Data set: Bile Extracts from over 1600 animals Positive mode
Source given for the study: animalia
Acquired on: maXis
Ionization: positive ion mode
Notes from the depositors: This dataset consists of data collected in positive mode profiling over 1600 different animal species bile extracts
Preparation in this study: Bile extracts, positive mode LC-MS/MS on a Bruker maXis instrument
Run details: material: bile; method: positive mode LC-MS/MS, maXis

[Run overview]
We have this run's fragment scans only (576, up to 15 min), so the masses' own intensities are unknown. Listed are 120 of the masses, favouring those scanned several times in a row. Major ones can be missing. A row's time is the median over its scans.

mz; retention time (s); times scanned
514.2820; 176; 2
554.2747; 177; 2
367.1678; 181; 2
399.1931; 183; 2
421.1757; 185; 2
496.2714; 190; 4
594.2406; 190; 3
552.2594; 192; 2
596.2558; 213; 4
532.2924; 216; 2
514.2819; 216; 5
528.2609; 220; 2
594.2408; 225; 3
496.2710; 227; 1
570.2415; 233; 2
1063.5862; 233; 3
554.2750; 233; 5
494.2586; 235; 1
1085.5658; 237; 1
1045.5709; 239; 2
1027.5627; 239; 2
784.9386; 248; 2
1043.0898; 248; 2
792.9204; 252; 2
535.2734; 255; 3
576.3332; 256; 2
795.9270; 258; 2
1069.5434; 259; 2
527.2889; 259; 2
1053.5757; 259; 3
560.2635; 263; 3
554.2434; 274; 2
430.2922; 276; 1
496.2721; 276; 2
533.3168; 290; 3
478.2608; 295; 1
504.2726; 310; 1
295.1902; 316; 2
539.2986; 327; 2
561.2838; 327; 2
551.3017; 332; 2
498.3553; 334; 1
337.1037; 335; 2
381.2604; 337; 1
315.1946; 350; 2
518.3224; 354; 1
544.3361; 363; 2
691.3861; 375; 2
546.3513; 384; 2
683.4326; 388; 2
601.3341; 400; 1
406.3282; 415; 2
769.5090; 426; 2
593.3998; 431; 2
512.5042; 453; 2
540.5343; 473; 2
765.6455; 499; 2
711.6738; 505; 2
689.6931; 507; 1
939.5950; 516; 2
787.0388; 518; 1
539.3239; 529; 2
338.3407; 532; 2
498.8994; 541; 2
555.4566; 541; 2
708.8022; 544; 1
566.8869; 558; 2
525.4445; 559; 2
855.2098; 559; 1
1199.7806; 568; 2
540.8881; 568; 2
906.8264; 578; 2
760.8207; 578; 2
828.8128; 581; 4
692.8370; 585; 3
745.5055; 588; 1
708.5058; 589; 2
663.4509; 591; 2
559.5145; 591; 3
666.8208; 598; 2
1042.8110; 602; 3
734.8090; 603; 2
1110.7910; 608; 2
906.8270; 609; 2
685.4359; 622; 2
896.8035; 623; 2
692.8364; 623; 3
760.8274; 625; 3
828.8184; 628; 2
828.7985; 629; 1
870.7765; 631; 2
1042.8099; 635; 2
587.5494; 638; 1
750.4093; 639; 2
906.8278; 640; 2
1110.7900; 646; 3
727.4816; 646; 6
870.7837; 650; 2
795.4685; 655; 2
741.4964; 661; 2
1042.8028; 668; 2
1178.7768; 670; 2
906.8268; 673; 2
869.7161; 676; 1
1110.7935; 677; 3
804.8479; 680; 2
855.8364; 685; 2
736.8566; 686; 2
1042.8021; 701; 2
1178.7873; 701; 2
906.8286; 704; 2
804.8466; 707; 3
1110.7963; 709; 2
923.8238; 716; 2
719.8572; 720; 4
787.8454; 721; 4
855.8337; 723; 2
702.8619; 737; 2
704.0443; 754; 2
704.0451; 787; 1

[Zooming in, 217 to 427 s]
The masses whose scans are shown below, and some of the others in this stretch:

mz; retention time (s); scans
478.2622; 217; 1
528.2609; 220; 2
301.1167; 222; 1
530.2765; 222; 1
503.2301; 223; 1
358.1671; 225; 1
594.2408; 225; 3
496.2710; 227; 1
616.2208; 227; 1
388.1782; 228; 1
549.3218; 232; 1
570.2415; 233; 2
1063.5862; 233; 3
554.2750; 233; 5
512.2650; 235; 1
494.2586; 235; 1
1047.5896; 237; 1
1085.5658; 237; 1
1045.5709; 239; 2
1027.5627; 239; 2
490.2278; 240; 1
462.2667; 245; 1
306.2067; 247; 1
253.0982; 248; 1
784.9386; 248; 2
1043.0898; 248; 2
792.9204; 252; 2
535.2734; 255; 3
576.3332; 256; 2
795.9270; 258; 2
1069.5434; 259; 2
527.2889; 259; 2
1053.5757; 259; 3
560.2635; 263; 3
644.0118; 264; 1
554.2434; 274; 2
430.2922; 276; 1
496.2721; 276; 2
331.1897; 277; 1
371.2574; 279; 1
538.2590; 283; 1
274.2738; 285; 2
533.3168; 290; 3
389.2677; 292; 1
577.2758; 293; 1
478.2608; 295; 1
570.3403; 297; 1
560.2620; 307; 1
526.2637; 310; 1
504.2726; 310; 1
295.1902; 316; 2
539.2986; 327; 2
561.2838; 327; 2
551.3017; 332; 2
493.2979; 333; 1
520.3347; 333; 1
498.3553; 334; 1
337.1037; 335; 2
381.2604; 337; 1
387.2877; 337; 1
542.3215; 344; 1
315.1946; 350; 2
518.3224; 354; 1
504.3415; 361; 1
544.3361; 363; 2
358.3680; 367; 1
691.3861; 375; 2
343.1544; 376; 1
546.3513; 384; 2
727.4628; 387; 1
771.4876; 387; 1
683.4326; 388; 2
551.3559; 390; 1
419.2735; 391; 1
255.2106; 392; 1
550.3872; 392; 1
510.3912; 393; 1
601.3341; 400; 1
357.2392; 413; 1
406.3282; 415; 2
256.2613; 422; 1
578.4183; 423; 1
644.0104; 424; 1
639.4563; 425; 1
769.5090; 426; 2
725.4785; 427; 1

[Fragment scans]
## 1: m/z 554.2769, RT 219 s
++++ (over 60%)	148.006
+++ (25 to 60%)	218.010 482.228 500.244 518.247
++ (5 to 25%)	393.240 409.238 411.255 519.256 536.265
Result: Best ion formula, uncertain: C26H45NNaO8S+. Estimated probability 0.80. Likely class: Steroids and steroid derivatives.
Assigned peaks: 536.265 = C26H43NNaO7S+

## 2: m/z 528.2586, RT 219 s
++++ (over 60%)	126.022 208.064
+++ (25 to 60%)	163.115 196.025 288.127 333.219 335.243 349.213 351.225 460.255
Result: C26H42NO8S+; most likely C26H41NO8S as [M+H]+. No structure assigned. Estimated probability 0.84. Likely class: Steroids and steroid derivatives. This scan alone may not settle the call.
Possible structures (probability): CC(CCC(=O)NCCS(=O)(=O)O)C1CCC2C3C(O)CC4CC(O)CCC4(C)C3C(=O)C(=O)C12C as [M+H]+ (in silico): 0.10; CC(CCC(=O)OCCS(=O)(=O)O)C1CCC2C3C(=O)CC4CC(=O)CCC4(C)C3CC(=O)C12C as [M+NH4]+: 0.04; none of these: 0.86
Assigned peaks: 126.022 = C2H8NO3S+; 163.115 = C8H19OS+; 196.025 = C8H6NO5+; 208.064 = C7H14NO4S+; 288.127 = C13H22NO4S+

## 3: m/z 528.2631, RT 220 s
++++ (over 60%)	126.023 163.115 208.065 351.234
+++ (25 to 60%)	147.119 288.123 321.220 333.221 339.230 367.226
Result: C26H42NO8S+; most likely C26H41NO8S as [M+H]+. No structure assigned. Estimated probability 0.84. Likely class: Steroids and steroid derivatives. This scan alone may not settle the call.
Possible structures (probability): CC(CCC(=O)NCCS(=O)(=O)O)C1CCC2C3C(O)CC4CC(O)CCC4(C)C3C(=O)C(=O)C12C as [M+H]+ (in silico): 0.10; CC(CCC(=O)OCCS(=O)(=O)O)C1CCC2C3C(=O)CC4CC(=O)CCC4(C)C3CC(=O)C12C as [M+NH4]+: 0.04; none of these: 0.86
Assigned peaks: 126.023 = C2H8NO3S+; 163.115 = C8H19OS+; 208.065 = C7H14NO4S+; 288.123 = C16H18NO4+; 321.220 = C23H29O+; 333.221 = C24H29O+; 339.230 = C23H31O2+; 367.226 = C24H31O3+

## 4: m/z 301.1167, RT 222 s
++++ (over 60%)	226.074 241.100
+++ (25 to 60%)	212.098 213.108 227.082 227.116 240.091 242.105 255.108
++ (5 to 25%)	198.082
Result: The ion is C16H17N2O4+. This scan alone may not settle the call.

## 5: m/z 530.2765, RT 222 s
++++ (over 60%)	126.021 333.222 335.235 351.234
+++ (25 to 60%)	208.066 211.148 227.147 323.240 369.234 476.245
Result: C26H44NO8S+; most likely C26H43NO8S as [M+H]+. No structure assigned. Estimated probability 0.88. Likely class: Steroids and steroid derivatives.
Possible structures for C26H43NO8S [M+H]+ (probability): CC(C=CC(=O)NCCS(=O)(=O)O)C1CCC2C3C(O)C(O)C4CC(O)CCC4(C)C3CC(O)C12C: 0.18; none of these: 0.82
Assigned peaks: 126.021 = C2H8NO3S+; 208.066 = C7H14NO4S+; 211.148 = C16H19+; 227.147 = C13H23OS+; 333.222 = C24H29O+; 335.235 = C24H31O+; 369.234 = C17H37O6S+

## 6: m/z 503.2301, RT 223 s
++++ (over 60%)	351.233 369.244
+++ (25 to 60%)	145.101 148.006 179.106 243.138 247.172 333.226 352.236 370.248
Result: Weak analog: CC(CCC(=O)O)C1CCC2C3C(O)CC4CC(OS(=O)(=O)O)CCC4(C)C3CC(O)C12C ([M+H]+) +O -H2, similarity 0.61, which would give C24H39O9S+.

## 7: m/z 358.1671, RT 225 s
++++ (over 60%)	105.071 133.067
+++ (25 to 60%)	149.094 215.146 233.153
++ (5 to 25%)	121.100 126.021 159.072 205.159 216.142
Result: Best ion formula, uncertain: C17H28NO5S+. Estimated probability 0.52.
Assigned peaks: 105.071 = C8H9+; 121.100 = C9H13+; 126.021 = C2H8NO3S+; 133.067 = C6H13OS+; 205.159 = C14H21O+; 215.146 = C12H23OS+; 216.142 = C11H22NOS+; 233.153 = C15H21O2+

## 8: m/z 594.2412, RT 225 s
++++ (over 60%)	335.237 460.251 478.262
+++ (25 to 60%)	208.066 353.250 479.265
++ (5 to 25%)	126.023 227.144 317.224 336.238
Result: C26H44NO10S2+; most likely C26H43NO10S2 as [M+H]+. No structure assigned. Estimated probability 0.80. Likely class: Steroids and steroid derivatives.
Possible structures for C26H43NO10S2 [M+H]+ (probability): CC(CCC(=O)NCCS(=O)(=O)O)C1CCC2C3C(OS(=O)(=O)O)CC4CC(=O)CCC4(C)C3CC(O)C12C (in silico): 0.10; CC(CCC(=O)NCCS(=O)(=O)O)C1CCC2C3C(=O)CC4CC(OS(=O)(=O)O)CCC4(C)C3CC(O)C12C (in silico): 0.04; CC(CCC(=O)NCCS(=O)(=O)O)C1CCC2C3C(O)CC4CC(=O)CCC4(C)C3CC(OS(=O)(=O)O)C12C (in silico): 0.03; none of these: 0.83
Assigned peaks: 126.023 = C2H8NO3S+; 208.066 = C7H14NO4S+; 227.144 = C16H19O+; 335.237 = C24H31O+

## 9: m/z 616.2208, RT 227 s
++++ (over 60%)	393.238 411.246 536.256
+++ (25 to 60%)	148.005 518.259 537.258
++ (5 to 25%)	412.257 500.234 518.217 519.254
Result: Comes out with scan 8, and the two masses fit one molecule, C26H43NO10S2, as [M+H]+ there and [M+Na]+ here. So this ion is probably C26H43NNaO10S2+.
Assigned peaks: 412.257 = C18H38NO9+; 518.259 = C26H41NNaO6S+; 519.254 = C26H40NaO9+

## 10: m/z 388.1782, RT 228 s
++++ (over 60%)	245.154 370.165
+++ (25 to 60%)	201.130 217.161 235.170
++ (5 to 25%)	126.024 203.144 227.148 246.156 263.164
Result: C18H30NO6S+; most likely C18H29NO6S as [M+H]+. No structure assigned. Estimated probability 0.78.
Assigned peaks: 126.024 = C2H8NO3S+; 203.144 = C14H19O+; 227.148 = C13H23OS+; 235.170 = C15H23O2+; 245.154 = C16H21O2+; 263.164 = C16H23O3+

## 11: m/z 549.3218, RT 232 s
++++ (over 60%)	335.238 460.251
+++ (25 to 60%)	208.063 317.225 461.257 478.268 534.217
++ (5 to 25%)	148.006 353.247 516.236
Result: Best ion formula, uncertain: C26H49N2O8S+. This ion alone may not settle the call. Estimated probability 0.84.
Assigned peaks: 148.006 = C4H6NO3S+; 208.063 = C7H14NO4S+; 317.225 = C16H33N2O2S+; 460.251 = C26H38NO4S+; 478.268 = C26H40NO5S+

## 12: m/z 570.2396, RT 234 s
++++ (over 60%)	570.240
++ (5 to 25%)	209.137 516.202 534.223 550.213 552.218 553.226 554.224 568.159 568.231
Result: Precursor loses 2 H2O to 534.223.

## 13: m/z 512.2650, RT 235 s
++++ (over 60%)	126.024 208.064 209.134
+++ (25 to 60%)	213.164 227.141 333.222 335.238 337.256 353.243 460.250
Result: C26H42NO7S+; most likely C26H41NO7S as [M+H]+. No structure assigned. Estimated probability 0.73. Likely class: Steroids and steroid derivatives. This scan alone may not settle the call.
Possible structures for C26H41NO7S [M+H]+ (probability): CC(CCC(=O)NCCS(=O)(=O)O)C1CCC2C3C(=O)CC4CC(O)CCC4(C)C3CC(=O)C12C (in silico): 0.10; none of these: 0.90
Assigned peaks: 208.064 = C7H14NO4S+; 209.134 = C16H17+; 213.164 = C16H21+; 227.141 = C16H19O+; 333.222 = C24H29O+

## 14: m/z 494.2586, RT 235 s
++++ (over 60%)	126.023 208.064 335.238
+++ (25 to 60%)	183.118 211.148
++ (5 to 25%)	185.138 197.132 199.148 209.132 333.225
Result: The ion is C26H40NO6S+. Estimated probability 0.93. Likely class: Steroids and steroid derivatives. This scan alone may not settle the call.
Assigned peaks: 126.023 = C2H8NO3S+; 183.118 = C14H15+; 185.138 = C11H21S+; 197.132 = C15H17+; 199.148 = C15H19+; 208.064 = C7H14NO4S+; 209.132 = C16H17+; 211.148 = C16H19+

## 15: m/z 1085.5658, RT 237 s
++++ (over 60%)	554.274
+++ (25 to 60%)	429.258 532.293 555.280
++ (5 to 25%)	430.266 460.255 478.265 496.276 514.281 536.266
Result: The ion is C52H90N2NaO16S2+. This ion alone may not settle the call. Much of the strong signal is not assigned to this ion.

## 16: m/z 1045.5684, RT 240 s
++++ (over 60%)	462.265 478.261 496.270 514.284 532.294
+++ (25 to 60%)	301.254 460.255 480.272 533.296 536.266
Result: Best ion formula, uncertain: C52H89N2O15S2+. This ion alone may not settle the call. Estimated probability 0.63.

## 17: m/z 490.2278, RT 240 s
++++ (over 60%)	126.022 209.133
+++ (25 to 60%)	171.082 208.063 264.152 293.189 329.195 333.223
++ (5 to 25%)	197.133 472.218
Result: Precursor loses H2O to 472.218.

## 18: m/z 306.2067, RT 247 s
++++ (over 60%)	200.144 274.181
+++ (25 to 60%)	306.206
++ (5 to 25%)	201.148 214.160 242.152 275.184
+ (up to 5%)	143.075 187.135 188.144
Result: Best ion formula, uncertain: C18H28NO3+. Estimated probability 0.76.
Assigned peaks: 200.144 = C14H18N+; 214.160 = C15H20N+; 274.181 = C17H24NO2+; 306.206 = C18H28NO3+ precursor

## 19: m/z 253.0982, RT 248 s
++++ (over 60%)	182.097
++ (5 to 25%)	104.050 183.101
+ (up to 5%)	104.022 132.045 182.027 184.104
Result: Likely phenytoin, O=C1NC(=O)C(c2ccccc2)(c2ccccc2)N1 (C15H12N2O2, [M+H]+). Estimated probability 0.73. Likely class: Azolidines.
Possible structures for C15H12N2O2 [M+H]+ (probability): phenytoin, O=C1NC(=O)C(c2ccccc2)(c2ccccc2)N1: 0.73; 5-imino-4,4-diphenyl-1,3-oxazolidin-2-one, N=C1OC(=O)NC1(c1ccccc1)c1ccccc1: 0.07; 5,5-diphenylpyrazolidine-3,4-dione, O=C1NNC(c2ccccc2)(c2ccccc2)C1=O: 0.06; 6,6-diphenyl-4H-1,3,4-oxadiazin-5-one, O=C1NN=COC1(c1ccccc1)c1ccccc1: 0.04; none of these: 0.10
Assigned peaks: 104.050 = C7H6N+; 182.097 = C13H12N+

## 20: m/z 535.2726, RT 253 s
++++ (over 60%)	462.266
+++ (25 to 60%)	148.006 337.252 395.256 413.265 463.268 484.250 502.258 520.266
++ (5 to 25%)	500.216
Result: Best ion formula, uncertain: C27H44NaO7S+. This ion alone may not settle the call. Estimated probability 0.75.
Assigned peaks: 413.265 = C24H38NaO4+

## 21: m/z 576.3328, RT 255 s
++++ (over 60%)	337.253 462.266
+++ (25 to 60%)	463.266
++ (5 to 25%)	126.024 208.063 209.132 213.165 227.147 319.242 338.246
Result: [M+H]+ of C29H51NO8S; a weak lead is CC(CCC(O)C(C)C(=O)NCCS(=O)(=O)O)C1CCC2C3C(O)CC4CC(O)CCC4(C)C3CC(O)C12C or something close to it. The selected precursor is its M+2 isotope peak. Estimated probability 0.52.

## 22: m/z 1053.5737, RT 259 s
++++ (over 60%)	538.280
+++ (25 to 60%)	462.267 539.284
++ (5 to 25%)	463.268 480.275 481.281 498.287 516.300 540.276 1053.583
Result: The ion is C52H90N2NaO14S2+. Much of the strong signal is not assigned to this ion.

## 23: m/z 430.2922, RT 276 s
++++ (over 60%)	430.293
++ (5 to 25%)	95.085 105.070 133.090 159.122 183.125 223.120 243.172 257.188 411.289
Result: The ion is C26H40NO4+. This scan alone may not settle the call.

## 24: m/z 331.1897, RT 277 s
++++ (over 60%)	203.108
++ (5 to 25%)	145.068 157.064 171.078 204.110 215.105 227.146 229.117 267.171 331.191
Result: C20H27O4+; most likely C20H26O4 as [M+H]+. No structure assigned. This scan alone may not settle the call. Estimated probability 0.71.
Assigned peaks: 203.108 = C13H15O2+; 227.146 = C16H19O+; 331.191 = C20H27O4+ precursor

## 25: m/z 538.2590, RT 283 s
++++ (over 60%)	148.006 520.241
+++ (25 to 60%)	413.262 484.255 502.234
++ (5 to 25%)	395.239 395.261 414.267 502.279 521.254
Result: No confident match or formula.

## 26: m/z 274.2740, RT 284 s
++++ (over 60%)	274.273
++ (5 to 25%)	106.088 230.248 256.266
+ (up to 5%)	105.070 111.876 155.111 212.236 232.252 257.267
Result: [M+H]+ of C16H35NO2; a weak lead is Lauryldiethanolamine, CCCCCCCCCCCCN(CCO)CCO or something close to it. Estimated probability 0.67.
Assigned peaks: 106.088 = C4H12NO2+; 212.236 = C14H30N+; 230.248 = C14H32NO+; 256.266 = C16H34NO+; 274.273 = C16H36NO2+ precursor

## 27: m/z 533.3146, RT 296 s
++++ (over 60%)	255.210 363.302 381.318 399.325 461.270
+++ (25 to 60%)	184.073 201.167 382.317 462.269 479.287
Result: Precursor loses 3 H2O to 479.287. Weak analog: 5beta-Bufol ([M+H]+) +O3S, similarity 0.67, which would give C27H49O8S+.

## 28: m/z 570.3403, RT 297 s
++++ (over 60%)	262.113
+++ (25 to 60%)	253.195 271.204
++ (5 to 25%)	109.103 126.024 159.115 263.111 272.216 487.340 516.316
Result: The ion is C30H52NO7S+. Estimated probability 0.90. Likely class: Steroids and steroid derivatives. This scan alone may not settle the call.
Assigned peaks: 109.103 = C8H13+; 126.024 = C2H8NO3S+; 253.195 = C19H25+; 262.113 = C11H20NO4S+; 271.204 = C19H27O+; 487.340 = C30H47O5+; 516.316 = C30H46NO4S+

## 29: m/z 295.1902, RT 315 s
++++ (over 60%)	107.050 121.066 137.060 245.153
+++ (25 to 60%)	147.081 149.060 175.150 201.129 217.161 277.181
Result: The ion is C17H27O4+. Estimated probability 0.99.
Assigned peaks: 107.050 = C7H7O+; 121.066 = C8H9O+; 137.060 = C8H9O2+; 147.081 = C10H11O+; 149.060 = C9H9O2+; 175.150 = C13H19+; 201.129 = C14H17O+; 217.161 = C15H21O+; 245.153 = C16H21O2+; 277.181 = C17H25O3+

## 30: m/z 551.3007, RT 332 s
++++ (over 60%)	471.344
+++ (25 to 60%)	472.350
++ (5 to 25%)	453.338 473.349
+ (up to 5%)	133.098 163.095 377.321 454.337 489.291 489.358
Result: C28H48NaO7S+; most likely C28H48O7S as [M+Na]+. No structure assigned. Estimated probability 0.97. Likely class: Steroids and steroid derivatives.
Assigned peaks: 453.338 = C28H46NaO3+; 471.344 = C28H48NaO4+

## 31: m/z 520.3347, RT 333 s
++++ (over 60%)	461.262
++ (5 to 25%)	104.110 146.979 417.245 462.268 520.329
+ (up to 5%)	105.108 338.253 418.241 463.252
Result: C24H52NNaO7P+; most likely C24H52NO7P as [M+Na]+. No structure assigned. Estimated probability 0.90. Likely class: Glycerophospholipids.
Assigned peaks: 461.262 = C21H43NaO7P+

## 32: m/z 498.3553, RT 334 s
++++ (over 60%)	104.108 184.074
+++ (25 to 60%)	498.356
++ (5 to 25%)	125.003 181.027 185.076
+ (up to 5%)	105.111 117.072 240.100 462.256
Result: Appears at about the same time as scan 31, and together they fit one molecule, C24H52NO7P, as [M+Na]+ there and [M+H]+ here. [M+H]+ of C24H52NO7P; a weak lead is 1-O-(1-hydroxyhexadecyl)-glycero-3-phosphocholine, CCCCCCCCCCCCCCCC(O)OCC(O)COP(=O)([O-])OCC[N+](C)(C)C or something close to it. Estimated probability 0.54. Likely class: Glycerophospholipids.
Assigned peaks: 104.108 = C5H14NO+; 184.074 = C5H15NO4P+; 498.356 = C24H53NO7P+ precursor

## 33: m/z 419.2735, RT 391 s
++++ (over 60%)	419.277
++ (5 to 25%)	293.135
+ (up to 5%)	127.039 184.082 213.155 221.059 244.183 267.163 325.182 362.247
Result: Best ion formula, uncertain: C23H40NaO5+. This ion alone may not settle the call.

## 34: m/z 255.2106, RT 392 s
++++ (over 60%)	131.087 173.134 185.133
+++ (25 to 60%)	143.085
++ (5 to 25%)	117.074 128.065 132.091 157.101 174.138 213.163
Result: The ion is C19H27+. Estimated probability 0.99.
Possible structures (probability): 18-Norabieta-8,11,13-trien-4-ol, CC(C)c1ccc2c(c1)CCC1C(C)(O)CCCC21C as [M+H-H2O]+: 0.31; CC1=CCCC2(C)c3ccc(C(C)C)cc3CCC12 as [M+H]+ (in silico): 0.06; CC1=CCC2(C)c3ccc(C(C)C)cc3CCC2C1 as [M+H]+: 0.04; none of these: 0.59
Assigned peaks: 131.087 = C10H11+; 143.085 = C11H11+; 157.101 = C12H13+; 173.134 = C13H17+; 185.133 = C14H17+; 213.163 = C16H21+

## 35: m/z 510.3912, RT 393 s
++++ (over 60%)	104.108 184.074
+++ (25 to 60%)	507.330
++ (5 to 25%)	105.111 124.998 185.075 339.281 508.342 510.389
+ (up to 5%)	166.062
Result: A weak lead: LPC O-18:0, C26H56NO6P, [M+H]+. Estimated probability 0.66.
Assigned peaks: 104.108 = C5H14NO+; 166.062 = C5H13NO3P+; 184.074 = C5H15NO4P+; 510.389 = C26H57NO6P+ precursor

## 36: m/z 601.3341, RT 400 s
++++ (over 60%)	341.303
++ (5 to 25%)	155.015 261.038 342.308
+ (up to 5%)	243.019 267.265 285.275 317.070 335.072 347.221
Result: Probably LPI 18:0, C27H53O12P, as [M+H]+. Estimated probability 0.76.
Assigned peaks: 335.072 = C9H20O11P+; 341.303 = C21H41O3+

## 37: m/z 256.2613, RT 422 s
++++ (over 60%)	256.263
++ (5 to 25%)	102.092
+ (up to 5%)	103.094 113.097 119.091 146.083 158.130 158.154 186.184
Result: Best ion formula, uncertain: C16H34NO+. This scan alone may not settle the call. Estimated probability 0.72.
Possible structures for C16H33NO [M+H]+ (probability): N-undecylpentanamide, CCCCCCCCCCCNC(=O)CCCC: 0.07; N-(9-methyldecyl)pentanamide, CCCCC(=O)NCCCCCCCCC(C)C: 0.04; N,N-dimethyltetradecanamide, CCCCCCCCCCCCCC(=O)N(C)C: 0.03; none of these: 0.86
Assigned peaks: 102.092 = C5H12NO+; 113.097 = C7H13O+; 158.154 = C9H20NO+; 186.184 = C11H24NO+; 256.263 = C16H34NO+ precursor

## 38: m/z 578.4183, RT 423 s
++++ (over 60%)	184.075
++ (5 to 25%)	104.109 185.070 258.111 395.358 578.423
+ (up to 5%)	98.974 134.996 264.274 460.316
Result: Probably LPC 22:1, C30H60NO7P, as [M+H]+. Estimated probability 0.90.

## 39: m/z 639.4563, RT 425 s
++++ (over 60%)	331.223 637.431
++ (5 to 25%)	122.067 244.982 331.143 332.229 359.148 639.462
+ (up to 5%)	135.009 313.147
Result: Best ion formula, uncertain: C38H64NaO6+. This scan alone may not settle the call. Estimated probability 0.83.
Assigned peaks: 313.147 = C19H21O4+; 331.223 = C19H32NaO3+; 359.148 = C18H24NaO6+; 639.462 = C38H64NaO6+ precursor

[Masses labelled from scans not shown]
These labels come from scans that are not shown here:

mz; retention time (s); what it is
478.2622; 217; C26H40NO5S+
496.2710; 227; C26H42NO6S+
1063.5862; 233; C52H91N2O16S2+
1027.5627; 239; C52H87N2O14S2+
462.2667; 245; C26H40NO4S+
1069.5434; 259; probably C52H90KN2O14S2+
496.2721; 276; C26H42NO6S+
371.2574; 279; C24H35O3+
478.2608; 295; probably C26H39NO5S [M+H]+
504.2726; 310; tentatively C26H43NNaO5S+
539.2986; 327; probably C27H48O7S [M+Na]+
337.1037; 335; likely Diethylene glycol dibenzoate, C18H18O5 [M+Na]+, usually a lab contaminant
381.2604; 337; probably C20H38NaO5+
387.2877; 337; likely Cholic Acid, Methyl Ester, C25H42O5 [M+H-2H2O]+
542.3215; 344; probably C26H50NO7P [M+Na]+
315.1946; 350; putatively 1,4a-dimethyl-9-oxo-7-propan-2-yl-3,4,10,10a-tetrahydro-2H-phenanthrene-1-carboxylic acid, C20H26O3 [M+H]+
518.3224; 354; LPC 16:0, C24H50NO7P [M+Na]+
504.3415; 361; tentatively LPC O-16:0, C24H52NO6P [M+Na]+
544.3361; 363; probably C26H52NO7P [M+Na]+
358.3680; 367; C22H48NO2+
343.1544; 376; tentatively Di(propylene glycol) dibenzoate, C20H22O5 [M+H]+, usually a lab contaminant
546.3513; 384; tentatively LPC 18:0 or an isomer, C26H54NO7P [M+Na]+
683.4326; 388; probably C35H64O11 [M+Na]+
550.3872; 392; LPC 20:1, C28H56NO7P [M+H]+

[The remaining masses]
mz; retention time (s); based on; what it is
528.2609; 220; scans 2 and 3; probably C26H41NO8S [M+H]+
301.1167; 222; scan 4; probably C16H17N2O4+
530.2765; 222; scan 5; probably C26H43NO8S [M+H]+
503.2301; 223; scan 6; unassigned
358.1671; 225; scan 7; tentatively C17H28NO5S+
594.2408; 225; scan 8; probably C26H43NO10S2 [M+H]+
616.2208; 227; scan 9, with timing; probably [M+Na]+ of the molecule that gives 594.2408 (C26H43NO10S2)
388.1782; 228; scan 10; probably C18H29NO6S [M+H]+
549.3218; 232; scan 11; tentatively C26H49N2O8S+
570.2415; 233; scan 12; unassigned
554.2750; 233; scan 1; tentatively C26H45NNaO8S+
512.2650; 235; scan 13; probably C26H41NO7S [M+H]+
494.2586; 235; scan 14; probably C26H40NO6S+
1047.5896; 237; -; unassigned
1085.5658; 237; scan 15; probably C52H90N2NaO16S2+ (the spectrum may be mixed)
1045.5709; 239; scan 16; tentatively C52H89N2O15S2+
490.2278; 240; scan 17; unassigned
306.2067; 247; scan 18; tentatively C18H28NO3+
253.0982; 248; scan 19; likely phenytoin, C15H12N2O2 [M+H]+
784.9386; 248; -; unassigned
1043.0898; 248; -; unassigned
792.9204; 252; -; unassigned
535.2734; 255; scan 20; tentatively C27H44NaO7S+
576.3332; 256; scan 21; perhaps an isotope peak of C29H52NO8S+
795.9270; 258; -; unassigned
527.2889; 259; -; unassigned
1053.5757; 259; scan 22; probably C52H90N2NaO14S2+ (the spectrum may be mixed)
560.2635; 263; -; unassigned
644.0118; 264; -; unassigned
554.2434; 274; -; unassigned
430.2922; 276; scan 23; probably C26H40NO4+
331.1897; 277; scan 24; probably C20H26O4 [M+H]+
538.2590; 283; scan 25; unassigned
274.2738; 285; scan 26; tentatively Lauryldiethanolamine or an isomer, C16H35NO2 [M+H]+, usually a lab contaminant
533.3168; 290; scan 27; unassigned
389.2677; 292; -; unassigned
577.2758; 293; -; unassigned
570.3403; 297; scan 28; probably C30H52NO7S+
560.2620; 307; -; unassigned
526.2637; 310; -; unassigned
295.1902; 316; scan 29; C17H27O4+
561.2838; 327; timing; probably [M+2Na-H]+ of the molecule that gives 539.2986 (C27H48O7S)
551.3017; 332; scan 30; probably C28H48O7S [M+Na]+
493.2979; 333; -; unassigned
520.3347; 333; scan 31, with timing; probably [M+Na]+ of the molecule that gives 498.3553 (C24H52NO7P)
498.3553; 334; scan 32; tentatively 1-O-(1-hydroxyhexadecyl)-glycero-3-phosphocholine or an isomer, C24H52NO7P [M+H]+
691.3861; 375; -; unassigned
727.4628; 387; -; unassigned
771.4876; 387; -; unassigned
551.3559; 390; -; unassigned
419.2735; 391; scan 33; tentatively C23H40NaO5+
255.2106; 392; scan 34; C19H27+
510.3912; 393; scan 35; tentatively LPC O-18:0, C26H56NO6P [M+H]+
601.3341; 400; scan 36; likely LPI 18:0, C27H53O12P [M+H]+
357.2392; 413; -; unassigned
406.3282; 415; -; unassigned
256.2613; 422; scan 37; tentatively C16H34NO+
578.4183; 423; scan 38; likely LPC 22:1, C30H60NO7P [M+H]+
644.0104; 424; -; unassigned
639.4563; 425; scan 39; tentatively C38H64NaO6+
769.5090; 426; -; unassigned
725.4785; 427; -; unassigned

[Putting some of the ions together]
- At 225 s, 2 masses probably come from one molecule, C26H43NO10S2: 594.2408 [M+H]+ and 616.2208 [M+Na]+.
- At 327 s, 2 masses probably come from one molecule, C27H48O7S: 539.2986 [M+Na]+ and 561.2838 [M+2Na-H]+.
- At 334 s, 2 masses probably come from one molecule, tentatively 1-O-(1-hydroxyhexadecyl)-glycero-3-phosphocholine or an isomer (C24H52NO7P): 498.3553 [M+H]+ and 520.3347 [M+Na]+.